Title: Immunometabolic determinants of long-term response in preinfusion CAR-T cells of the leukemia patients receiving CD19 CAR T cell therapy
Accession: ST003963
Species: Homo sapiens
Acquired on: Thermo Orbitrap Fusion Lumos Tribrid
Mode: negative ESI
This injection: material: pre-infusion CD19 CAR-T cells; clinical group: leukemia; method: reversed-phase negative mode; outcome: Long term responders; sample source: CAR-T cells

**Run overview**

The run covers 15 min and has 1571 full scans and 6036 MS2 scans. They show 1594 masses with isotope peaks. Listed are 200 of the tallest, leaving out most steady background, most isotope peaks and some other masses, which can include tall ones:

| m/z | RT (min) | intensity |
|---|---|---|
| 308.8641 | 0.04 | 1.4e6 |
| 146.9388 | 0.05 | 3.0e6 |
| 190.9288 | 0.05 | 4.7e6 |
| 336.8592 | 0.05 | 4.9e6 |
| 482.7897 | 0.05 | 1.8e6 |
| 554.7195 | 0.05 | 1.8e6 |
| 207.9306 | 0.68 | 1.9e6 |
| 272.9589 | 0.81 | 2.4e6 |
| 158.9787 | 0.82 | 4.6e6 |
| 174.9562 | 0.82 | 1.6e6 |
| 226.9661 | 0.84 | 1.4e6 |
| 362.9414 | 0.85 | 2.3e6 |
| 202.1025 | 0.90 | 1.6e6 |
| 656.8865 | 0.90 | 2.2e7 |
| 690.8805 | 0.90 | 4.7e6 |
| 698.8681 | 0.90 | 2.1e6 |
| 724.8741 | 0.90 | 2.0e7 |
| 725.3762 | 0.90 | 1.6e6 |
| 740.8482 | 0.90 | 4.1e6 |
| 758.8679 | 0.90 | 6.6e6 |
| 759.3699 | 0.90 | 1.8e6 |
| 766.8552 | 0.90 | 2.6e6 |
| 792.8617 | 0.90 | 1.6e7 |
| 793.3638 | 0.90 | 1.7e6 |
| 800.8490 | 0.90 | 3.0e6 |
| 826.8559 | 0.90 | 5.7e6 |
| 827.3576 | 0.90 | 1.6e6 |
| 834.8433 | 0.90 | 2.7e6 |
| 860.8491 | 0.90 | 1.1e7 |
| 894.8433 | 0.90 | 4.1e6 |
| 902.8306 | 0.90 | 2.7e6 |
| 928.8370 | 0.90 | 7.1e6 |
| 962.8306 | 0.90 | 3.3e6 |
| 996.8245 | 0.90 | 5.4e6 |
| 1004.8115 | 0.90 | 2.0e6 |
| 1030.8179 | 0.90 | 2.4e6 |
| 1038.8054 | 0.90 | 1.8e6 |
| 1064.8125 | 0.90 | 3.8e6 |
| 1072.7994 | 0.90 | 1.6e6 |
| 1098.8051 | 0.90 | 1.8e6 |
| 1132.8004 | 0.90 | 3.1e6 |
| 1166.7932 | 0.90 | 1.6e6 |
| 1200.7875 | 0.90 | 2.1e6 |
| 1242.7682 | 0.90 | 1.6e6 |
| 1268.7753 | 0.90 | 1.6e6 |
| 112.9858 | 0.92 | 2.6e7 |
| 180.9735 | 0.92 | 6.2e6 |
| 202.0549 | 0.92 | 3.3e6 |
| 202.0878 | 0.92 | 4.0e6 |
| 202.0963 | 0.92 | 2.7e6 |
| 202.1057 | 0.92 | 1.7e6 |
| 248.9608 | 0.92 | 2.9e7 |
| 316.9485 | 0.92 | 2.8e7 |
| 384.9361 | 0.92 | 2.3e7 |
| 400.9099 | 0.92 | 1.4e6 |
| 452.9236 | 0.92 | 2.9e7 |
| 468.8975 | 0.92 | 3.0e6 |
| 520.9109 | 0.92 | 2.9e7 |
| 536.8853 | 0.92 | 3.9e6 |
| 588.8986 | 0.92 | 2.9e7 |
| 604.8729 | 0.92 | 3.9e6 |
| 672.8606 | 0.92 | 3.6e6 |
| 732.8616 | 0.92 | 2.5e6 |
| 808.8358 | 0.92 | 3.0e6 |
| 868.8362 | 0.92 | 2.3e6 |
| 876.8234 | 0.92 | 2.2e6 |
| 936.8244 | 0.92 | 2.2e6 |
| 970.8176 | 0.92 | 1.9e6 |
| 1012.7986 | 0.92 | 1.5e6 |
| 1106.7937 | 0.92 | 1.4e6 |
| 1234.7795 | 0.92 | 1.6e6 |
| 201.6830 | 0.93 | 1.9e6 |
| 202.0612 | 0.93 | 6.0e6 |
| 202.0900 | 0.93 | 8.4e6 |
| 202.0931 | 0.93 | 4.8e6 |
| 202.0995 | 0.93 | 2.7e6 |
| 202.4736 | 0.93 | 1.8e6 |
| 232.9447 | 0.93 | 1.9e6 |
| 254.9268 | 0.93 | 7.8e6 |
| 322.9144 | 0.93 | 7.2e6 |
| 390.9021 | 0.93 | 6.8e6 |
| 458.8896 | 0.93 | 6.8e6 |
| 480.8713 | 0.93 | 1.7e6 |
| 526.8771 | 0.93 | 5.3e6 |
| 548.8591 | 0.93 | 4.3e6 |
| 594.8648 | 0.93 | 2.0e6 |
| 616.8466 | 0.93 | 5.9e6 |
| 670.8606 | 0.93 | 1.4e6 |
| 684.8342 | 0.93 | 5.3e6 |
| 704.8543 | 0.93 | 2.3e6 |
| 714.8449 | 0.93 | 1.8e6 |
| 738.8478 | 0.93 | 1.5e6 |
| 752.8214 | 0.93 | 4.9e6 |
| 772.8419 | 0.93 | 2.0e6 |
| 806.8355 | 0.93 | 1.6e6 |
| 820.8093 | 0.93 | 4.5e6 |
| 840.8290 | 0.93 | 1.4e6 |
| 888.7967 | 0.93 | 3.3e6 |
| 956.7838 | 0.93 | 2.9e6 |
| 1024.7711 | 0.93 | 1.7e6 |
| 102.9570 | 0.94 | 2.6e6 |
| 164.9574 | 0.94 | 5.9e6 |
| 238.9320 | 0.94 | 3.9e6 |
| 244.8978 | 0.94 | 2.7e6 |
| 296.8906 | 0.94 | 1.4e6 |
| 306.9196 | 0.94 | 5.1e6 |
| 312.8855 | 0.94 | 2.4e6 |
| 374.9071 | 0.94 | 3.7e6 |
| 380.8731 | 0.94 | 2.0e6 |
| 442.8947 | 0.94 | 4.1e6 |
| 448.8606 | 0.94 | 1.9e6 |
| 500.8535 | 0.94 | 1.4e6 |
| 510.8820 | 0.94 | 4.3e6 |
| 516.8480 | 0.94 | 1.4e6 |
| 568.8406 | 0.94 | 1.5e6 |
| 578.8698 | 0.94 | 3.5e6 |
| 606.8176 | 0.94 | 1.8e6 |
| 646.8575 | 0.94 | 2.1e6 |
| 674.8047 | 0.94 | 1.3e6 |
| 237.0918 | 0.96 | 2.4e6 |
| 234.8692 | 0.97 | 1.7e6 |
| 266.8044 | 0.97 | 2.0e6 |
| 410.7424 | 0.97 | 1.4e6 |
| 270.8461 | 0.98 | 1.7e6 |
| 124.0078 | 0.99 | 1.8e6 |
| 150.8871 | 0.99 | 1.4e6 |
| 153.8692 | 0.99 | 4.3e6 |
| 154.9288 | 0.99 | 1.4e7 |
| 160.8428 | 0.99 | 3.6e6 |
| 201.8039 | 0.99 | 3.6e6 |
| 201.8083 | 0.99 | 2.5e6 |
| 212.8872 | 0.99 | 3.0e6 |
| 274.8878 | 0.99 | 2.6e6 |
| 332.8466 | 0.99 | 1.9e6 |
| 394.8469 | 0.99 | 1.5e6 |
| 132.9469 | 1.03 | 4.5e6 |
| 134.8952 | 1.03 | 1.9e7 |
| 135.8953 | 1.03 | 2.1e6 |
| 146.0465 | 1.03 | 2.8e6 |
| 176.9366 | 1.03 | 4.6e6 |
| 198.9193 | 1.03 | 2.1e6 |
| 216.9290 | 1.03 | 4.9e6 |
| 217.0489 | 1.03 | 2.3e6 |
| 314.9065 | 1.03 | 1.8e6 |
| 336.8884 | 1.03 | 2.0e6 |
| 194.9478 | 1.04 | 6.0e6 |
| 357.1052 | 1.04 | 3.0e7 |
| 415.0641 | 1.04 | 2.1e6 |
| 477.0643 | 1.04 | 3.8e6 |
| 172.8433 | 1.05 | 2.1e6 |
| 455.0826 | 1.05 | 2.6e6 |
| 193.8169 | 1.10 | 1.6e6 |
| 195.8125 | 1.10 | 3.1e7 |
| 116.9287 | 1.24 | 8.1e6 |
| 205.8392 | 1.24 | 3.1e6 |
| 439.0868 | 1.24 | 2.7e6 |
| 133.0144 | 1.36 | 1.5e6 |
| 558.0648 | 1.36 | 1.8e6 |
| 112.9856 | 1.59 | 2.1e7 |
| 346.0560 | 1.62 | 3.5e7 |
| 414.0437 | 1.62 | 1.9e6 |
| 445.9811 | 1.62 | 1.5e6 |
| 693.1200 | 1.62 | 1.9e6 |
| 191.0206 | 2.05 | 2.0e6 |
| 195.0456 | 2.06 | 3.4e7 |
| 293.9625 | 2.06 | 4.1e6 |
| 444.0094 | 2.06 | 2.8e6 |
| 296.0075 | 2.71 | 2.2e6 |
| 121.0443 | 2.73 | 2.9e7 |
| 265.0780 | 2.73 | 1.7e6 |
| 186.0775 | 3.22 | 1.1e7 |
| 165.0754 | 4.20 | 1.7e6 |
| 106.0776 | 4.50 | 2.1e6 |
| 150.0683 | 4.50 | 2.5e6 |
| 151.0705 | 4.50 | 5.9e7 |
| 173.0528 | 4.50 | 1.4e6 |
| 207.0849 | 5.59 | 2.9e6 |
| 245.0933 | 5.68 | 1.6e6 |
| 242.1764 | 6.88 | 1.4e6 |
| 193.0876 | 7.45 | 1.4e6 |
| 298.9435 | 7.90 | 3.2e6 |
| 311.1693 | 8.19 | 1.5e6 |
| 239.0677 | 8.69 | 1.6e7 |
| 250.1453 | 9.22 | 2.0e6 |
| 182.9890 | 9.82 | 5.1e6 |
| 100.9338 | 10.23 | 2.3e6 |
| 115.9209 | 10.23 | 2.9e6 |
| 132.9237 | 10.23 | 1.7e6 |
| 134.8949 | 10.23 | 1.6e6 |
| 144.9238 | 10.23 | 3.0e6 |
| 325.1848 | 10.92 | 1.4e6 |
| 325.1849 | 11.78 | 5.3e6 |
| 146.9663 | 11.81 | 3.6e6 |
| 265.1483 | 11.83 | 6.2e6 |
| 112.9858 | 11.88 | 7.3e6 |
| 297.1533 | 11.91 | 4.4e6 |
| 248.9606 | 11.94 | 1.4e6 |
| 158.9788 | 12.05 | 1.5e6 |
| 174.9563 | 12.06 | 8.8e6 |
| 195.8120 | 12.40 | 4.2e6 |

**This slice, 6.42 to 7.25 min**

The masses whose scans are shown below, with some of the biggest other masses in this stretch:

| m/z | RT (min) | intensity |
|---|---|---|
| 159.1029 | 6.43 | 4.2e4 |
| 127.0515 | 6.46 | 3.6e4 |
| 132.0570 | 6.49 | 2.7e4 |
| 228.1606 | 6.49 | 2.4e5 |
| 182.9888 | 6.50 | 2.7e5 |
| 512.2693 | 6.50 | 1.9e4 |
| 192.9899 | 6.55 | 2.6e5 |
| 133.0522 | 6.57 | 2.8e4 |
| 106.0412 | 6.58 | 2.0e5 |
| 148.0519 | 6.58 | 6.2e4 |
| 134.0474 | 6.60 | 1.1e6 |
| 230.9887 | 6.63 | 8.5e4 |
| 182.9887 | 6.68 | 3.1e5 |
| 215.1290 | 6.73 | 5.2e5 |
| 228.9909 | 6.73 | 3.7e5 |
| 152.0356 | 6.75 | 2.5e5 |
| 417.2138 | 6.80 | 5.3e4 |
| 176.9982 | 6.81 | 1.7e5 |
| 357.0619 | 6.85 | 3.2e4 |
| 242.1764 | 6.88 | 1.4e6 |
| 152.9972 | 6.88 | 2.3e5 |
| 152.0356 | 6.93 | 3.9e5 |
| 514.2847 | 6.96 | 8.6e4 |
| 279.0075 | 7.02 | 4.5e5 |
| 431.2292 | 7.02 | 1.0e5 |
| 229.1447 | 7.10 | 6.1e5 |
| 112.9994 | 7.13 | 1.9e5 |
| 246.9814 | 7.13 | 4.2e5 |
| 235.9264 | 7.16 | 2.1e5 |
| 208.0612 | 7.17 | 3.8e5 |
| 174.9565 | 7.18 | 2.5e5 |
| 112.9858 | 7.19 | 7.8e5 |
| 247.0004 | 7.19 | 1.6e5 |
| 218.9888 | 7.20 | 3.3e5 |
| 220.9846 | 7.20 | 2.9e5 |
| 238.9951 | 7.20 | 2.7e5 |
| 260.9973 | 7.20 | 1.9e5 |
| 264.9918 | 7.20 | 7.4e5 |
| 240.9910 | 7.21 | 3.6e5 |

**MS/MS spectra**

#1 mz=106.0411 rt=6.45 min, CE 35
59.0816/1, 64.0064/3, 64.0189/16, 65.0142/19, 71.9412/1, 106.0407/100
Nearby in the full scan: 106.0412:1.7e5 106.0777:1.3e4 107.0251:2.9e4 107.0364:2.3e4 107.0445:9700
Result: Composition C5H4N3-; not identified further. May be an in-source fragment. Confidence 1.00.
Annotated peaks:
106.0407 C5H4N3- precursor
65.0142 C3HN2- (C2H3N lost)
64.0189 C4H2N- (CH2N2 lost)
64.0064 C3N2-•

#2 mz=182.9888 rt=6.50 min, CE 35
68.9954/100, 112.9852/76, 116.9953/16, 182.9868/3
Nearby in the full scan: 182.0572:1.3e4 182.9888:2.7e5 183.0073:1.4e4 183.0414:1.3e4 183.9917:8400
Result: Composition C3HF6O2-; not identified further. Confidence 0.92. Likely class: Organooxygen compounds.
Annotated peaks:
182.9868 C3HF6O2- precursor
112.9852 C2F3O2- (CHF3 lost)
68.9954 CF3- (C2HF3O2 lost)

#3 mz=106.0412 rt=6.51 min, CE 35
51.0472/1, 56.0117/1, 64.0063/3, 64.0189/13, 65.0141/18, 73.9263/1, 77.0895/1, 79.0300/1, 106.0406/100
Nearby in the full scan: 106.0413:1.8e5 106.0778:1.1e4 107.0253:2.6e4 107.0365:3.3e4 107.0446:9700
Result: Composition C5H4N3-; not identified further. May be an in-source fragment. Confidence 1.00.
Annotated peaks:
106.0406 C5H4N3- precursor
79.0300 C4H3N2- (HCN lost)
65.0141 C3HN2- (C2H3N lost)
64.0189 C4H2N- (CH2N2 lost)
64.0063 C3N2-•

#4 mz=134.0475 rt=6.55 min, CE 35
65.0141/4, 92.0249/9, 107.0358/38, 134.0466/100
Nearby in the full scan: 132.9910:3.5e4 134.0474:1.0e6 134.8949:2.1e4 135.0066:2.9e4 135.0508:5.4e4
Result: [M-H]- of C5H5N5: Adenine, Nc1nc[nH]c2ncnc1-2. Confidence 0.95.
Annotated peaks:
134.0466 C5H4N5- precursor
107.0358 C4H3N4- (HCN lost)
92.0249 C4H2N3- (CH2N2 lost)
65.0141 C3HN2- (C2H3N3 lost)
Structure candidates for C5H5N5 [M-H]-, most likely first:
Adenine, Nc1nc[nH]c2ncnc1-2 (0.95)
something else (0.05)

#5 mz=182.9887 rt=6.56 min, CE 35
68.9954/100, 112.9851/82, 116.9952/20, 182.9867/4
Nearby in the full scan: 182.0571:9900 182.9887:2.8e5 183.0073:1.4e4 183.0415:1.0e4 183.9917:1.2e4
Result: Composition C3HF6O2-; not identified further. Confidence 0.92.
Annotated peaks:
182.9867 C3HF6O2- precursor
112.9851 C2F3O2- (CHF3 lost)
68.9954 CF3- (C2HF3O2 lost)

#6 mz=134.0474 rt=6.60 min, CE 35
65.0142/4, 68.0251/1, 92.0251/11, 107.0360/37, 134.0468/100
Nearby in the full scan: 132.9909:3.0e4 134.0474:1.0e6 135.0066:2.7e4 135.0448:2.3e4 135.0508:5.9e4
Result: C5H5N5, seen as [M-H]-. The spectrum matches Adenine, Nc1ncnc2[nH]cnc12 (MSI level 2).
Annotated peaks:
134.0468 C5H4N5- precursor
107.0360 C4H3N4- (HCN lost)
92.0251 C4H2N3- (CH2N2 lost)
65.0142 C3HN2- (C2H3N3 lost)

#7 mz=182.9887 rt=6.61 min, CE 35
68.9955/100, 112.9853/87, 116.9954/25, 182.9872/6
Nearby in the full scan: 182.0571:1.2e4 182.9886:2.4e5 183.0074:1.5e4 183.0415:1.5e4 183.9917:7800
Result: Composition C3HF6O2-; not identified further. Confidence 0.92.
Annotated peaks:
182.9872 C3HF6O2- precursor
112.9853 C2F3O2- (CHF3 lost)
68.9955 CF3- (C2HF3O2 lost)

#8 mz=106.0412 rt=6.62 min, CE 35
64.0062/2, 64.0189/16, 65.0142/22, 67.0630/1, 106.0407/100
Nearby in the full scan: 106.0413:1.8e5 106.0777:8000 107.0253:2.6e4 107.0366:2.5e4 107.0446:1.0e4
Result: Composition C5H4N3-; not identified further. May be an in-source fragment. Confidence 1.00.
Annotated peaks:
106.0407 C5H4N3- precursor
65.0142 C3HN2- (C2H3N lost)
64.0189 C4H2N- (CH2N2 lost)

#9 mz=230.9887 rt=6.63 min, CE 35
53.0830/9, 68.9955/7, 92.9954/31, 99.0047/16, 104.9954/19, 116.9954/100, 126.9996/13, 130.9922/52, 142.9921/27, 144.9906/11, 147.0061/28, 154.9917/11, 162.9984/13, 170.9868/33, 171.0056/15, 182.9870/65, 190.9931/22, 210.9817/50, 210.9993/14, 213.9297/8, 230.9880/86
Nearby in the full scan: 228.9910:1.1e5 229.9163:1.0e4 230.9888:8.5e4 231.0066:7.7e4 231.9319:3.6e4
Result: Tentative composition C7HF6O2-. Confidence 0.53.
Annotated peaks:
230.9880 C7HF6O2- precursor
210.9817 C7F5O2- (HF lost)
182.9870 C6F5O- (CHFO lost)
170.9868 C5F5O- (C2HFO lost)
154.9917 C5F5- (C2HFO2 lost)
142.9921 C4F5- (C3HFO2 lost)
130.9922 C3F5- (C4HFO2 lost)
116.9954 C5F3- (C2HF3O2 lost)
104.9954 C4F3- (C3HF3O2 lost)
99.0047 C5HF2- (C2F4O2 lost)
92.9954 C3F3- (C4HF3O2 lost)
68.9955 CF3- (C6HF3O2 lost)

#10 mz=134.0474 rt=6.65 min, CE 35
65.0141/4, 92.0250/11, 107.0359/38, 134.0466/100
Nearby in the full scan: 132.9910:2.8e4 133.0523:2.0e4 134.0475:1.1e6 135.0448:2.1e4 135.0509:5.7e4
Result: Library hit: Adenine; C5H5N5; [M-H]-; Nc1ncnc2[nH]cnc12.
Annotated peaks:
134.0466 C5H4N5- precursor
107.0359 C4H3N4- (HCN lost)
92.0250 C4H2N3- (CH2N2 lost)
65.0141 C3HN2- (C2H3N3 lost)

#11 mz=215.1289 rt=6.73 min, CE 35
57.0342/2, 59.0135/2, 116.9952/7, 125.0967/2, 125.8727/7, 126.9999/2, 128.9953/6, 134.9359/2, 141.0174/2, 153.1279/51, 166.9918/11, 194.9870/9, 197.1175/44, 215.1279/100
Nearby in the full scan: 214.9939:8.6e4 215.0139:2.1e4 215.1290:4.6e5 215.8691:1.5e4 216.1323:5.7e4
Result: Likely Undecanedioic acid, O=C(O)CCCCCCCCCC(=O)O (C11H20O4, [M-H]-). Confidence 0.71. Likely class: Fatty Acyls.
Annotated peaks:
215.1279 C11H19O4- precursor
197.1175 C11H17O3- (H2O lost)
153.1279 C10H17O- (CH2O3 lost)
Structure candidates for C11H20O4 [M-H]-, most likely first:
Undecanedioic acid, O=C(O)CCCCCCCCCC(=O)O (0.71)
something else (0.29)

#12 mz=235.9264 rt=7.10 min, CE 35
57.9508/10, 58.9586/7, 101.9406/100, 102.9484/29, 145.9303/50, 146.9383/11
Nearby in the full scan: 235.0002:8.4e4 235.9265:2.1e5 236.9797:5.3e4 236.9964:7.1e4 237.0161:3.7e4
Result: Reads as inorganic or metal-containing ion. Confidence 0.80.

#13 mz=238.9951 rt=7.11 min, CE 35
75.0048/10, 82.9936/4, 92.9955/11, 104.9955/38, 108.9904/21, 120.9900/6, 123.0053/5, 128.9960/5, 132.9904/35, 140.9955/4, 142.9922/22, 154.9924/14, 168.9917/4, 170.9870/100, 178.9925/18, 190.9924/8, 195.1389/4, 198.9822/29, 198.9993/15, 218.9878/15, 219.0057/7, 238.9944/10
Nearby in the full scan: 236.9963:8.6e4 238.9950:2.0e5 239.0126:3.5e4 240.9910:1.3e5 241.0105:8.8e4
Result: Tentative composition C6H2F7O2-. Confidence 0.79.
Annotated peaks:
238.9944 C6H2F7O2- precursor
218.9878 C6HF6O2- (HF lost)
190.9924 C5HF6O- (CHFO lost)
178.9925 C4HF6O- (C2HFO lost)
170.9870 C5F5O- (CH2F2O lost)
168.9917 C5HF4O2- (CHF3 lost)
142.9922 C4F5- (C2H2F2O2 lost)
123.0053 C4H2F3O- (C2F4O lost)
120.9900 C4F3O- (C2H2F4O lost)
108.9904 C3F3O- (C3H2F4O lost)
104.9955 C4F3- (C2H2F4O2 lost)
92.9955 C3F3- (C3H2F4O2 lost)
75.0048 C3HF2- (C3HF5O2 lost)

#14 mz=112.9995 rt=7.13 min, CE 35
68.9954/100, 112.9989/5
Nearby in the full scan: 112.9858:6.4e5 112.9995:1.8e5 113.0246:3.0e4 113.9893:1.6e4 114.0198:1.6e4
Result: Composition C3HN2O3-; not identified further. Much of the strong signal is not assigned to this ion. The spectrum may be mixed.

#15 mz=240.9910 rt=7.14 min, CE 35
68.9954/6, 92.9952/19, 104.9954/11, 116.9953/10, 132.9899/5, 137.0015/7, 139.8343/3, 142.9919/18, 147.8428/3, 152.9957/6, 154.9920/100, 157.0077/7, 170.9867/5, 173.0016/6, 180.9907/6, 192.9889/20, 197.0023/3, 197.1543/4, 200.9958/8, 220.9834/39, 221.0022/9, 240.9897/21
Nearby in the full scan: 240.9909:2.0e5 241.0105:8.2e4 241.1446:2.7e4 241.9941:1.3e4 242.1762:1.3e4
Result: Tentative composition C6H2F7O2-. What was isolated is the M+2 isotope of that ion. Confidence 0.57.

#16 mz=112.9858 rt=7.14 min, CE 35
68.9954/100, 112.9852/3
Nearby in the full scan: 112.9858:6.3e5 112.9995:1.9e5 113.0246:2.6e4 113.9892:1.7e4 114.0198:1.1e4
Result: Ion C2F3O2-, likely [M-H]- of C2HF3O2; structure open. Confidence 0.91. Likely class: Carboxylic acids and derivatives. A better scan would help confirm this.
Annotated peaks:
112.9852 C2F3O2- precursor
68.9954 CF3- (CO2 lost)
Structure candidates for C2HF3O2 [M-H]-, most likely first:
Trifluoroacetic acid, O=C(O)C(F)(F)F (0.48)
2,2-difluoro-2-hydroxyacetyl fluoride, O=C(F)C(O)(F)F (0.09)
3,3,4-trifluorodioxetane, FC1OOC1(F)F (0.04)
something else (0.39)

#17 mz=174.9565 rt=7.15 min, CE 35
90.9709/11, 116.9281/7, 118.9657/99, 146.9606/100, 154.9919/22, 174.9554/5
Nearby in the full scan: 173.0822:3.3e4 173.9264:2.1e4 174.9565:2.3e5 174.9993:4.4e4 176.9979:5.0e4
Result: Probably not a sample metabolite as such: calcium adduct ion, CaC3H3O6-. Confidence 0.89.

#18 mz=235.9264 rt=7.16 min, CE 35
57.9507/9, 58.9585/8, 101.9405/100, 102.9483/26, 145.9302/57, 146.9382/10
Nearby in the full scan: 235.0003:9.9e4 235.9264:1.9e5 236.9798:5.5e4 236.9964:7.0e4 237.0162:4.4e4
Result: Reads as inorganic or metal-containing ion. Confidence 0.80.

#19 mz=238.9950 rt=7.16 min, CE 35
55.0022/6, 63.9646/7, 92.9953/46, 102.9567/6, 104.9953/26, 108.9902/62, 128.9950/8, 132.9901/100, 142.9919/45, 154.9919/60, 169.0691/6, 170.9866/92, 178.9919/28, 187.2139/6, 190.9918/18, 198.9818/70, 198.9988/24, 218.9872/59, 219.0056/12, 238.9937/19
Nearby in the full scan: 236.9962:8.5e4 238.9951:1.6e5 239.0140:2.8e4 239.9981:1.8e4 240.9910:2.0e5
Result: Tentative composition C6H2F7O2-. Confidence 0.79.
Annotated peaks:
238.9937 C6H2F7O2- precursor
218.9872 C6HF6O2- (HF lost)
170.9866 C5F5O- (CH2F2O lost)
154.9919 C5F5- (CH2F2O2 lost)
142.9919 C4F5- (C2H2F2O2 lost)
108.9902 C3F3O- (C3H2F4O lost)
104.9953 C4F3- (C2H2F4O2 lost)
92.9953 C3F3- (C3H2F4O2 lost)

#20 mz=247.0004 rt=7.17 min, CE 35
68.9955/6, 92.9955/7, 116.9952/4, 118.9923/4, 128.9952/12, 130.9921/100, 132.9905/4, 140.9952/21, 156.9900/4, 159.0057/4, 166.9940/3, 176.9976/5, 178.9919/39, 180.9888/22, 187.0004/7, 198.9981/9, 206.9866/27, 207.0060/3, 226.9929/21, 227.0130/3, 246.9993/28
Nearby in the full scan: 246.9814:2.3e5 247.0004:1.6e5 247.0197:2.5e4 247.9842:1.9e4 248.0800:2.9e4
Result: Composition C8H2F7O-; not identified further. A better scan would help confirm this. The spectrum may be mixed.

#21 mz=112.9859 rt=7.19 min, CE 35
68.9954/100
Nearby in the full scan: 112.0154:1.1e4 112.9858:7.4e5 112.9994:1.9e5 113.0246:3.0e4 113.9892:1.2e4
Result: Ion C2F3O2-, likely [M-H]- of C2HF3O2; structure open. A better scan would help confirm this. Confidence 0.91.
Annotated peaks:
68.9954 CF3- (CO2 lost)
Structure candidates for C2HF3O2 [M-H]-, most likely first:
Trifluoroacetic acid, O=C(O)C(F)(F)F (0.48)
2,2-difluoro-2-hydroxyacetyl fluoride, O=C(F)C(O)(F)F (0.09)
3,3,4-trifluorodioxetane, FC1OOC1(F)F (0.04)
something else (0.39)

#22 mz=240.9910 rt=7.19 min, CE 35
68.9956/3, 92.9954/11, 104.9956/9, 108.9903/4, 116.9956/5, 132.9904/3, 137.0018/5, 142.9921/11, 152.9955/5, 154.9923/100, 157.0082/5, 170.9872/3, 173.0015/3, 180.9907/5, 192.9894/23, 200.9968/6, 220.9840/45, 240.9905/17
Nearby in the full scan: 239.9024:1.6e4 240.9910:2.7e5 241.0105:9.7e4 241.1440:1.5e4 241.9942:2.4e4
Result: Tentative composition C6H2F7O2-. What was isolated is the M+2 isotope of that ion. Confidence 0.62.

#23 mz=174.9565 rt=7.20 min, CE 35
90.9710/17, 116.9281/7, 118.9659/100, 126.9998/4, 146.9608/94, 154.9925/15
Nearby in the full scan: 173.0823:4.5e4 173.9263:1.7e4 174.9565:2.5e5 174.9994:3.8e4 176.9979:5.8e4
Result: Probably not a sample metabolite as such: calcium adduct ion, CaC3H3O6-. Confidence 0.89.

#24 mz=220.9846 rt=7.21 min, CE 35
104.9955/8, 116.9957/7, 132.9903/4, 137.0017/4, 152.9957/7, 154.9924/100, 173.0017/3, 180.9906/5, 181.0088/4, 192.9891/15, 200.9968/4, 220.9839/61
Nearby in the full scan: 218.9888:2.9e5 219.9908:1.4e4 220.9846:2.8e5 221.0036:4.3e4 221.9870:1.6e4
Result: Tentative composition C6F7O-. Confidence 0.80.
Annotated peaks:
220.9839 C6F7O- precursor
192.9891 C5F7- (CO lost)
154.9924 C5F5- (CF2O lost)
116.9957 C5F3- (CF4O lost)
104.9955 C4F3- (C2F4O lost)

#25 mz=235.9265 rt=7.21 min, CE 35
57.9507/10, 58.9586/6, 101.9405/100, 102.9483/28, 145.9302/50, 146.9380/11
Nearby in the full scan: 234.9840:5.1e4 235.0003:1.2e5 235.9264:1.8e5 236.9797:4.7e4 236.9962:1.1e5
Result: Reads as inorganic or metal-containing ion. Confidence 0.80.

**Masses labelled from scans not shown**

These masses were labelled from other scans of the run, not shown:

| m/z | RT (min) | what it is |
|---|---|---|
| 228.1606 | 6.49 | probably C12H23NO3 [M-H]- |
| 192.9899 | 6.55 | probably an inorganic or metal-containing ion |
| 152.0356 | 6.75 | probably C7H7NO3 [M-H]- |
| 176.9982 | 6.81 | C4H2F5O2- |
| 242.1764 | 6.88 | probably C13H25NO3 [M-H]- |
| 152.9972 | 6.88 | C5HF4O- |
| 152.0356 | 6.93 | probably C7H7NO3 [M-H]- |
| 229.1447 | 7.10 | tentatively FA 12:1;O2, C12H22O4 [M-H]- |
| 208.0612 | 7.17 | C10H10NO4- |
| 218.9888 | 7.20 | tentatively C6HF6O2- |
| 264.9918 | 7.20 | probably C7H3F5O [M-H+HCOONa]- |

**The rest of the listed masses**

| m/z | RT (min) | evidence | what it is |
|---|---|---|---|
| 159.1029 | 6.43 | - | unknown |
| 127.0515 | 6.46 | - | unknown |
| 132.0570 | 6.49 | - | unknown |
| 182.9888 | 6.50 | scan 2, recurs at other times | C3HF6O2- (perhaps background, or a peak's tail) |
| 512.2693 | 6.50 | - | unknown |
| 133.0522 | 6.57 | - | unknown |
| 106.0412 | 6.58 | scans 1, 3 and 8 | C5H4N3- |
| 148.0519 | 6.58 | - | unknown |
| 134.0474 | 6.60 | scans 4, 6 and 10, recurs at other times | Adenine, C5H5N5 [M-H]- (perhaps background, or a peak's tail) |
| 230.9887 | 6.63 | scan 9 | tentatively C7HF6O2- |
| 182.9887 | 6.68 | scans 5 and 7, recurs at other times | C3HF6O2- (perhaps background, or a peak's tail) |
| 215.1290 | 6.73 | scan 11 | likely Undecanedioic acid, C11H20O4 [M-H]- |
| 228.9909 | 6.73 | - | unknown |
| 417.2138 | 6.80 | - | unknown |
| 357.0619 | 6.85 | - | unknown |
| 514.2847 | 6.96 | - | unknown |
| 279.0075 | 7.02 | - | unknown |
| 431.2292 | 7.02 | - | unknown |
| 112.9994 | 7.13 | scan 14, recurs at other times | probably C3HN2O3- (the spectrum may be mixed) (perhaps background, or a peak's tail) |
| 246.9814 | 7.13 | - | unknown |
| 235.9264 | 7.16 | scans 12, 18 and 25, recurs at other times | probably an inorganic or metal-containing ion (perhaps background, or a peak's tail) |
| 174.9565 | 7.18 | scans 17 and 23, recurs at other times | probably a calcium adduct ion (perhaps background, or a peak's tail) |
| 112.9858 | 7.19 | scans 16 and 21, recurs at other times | probably C2HF3O2 [M-H]- (perhaps background, or a peak's tail) |
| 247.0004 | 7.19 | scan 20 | probably C8H2F7O- (the spectrum may be mixed) |
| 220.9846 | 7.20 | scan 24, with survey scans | probably an isotope peak of 218.9888, and not the ion that its scan alone suggests |
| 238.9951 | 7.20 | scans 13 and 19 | tentatively C6H2F7O2- |
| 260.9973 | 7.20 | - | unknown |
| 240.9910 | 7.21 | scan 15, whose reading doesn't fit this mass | unknown |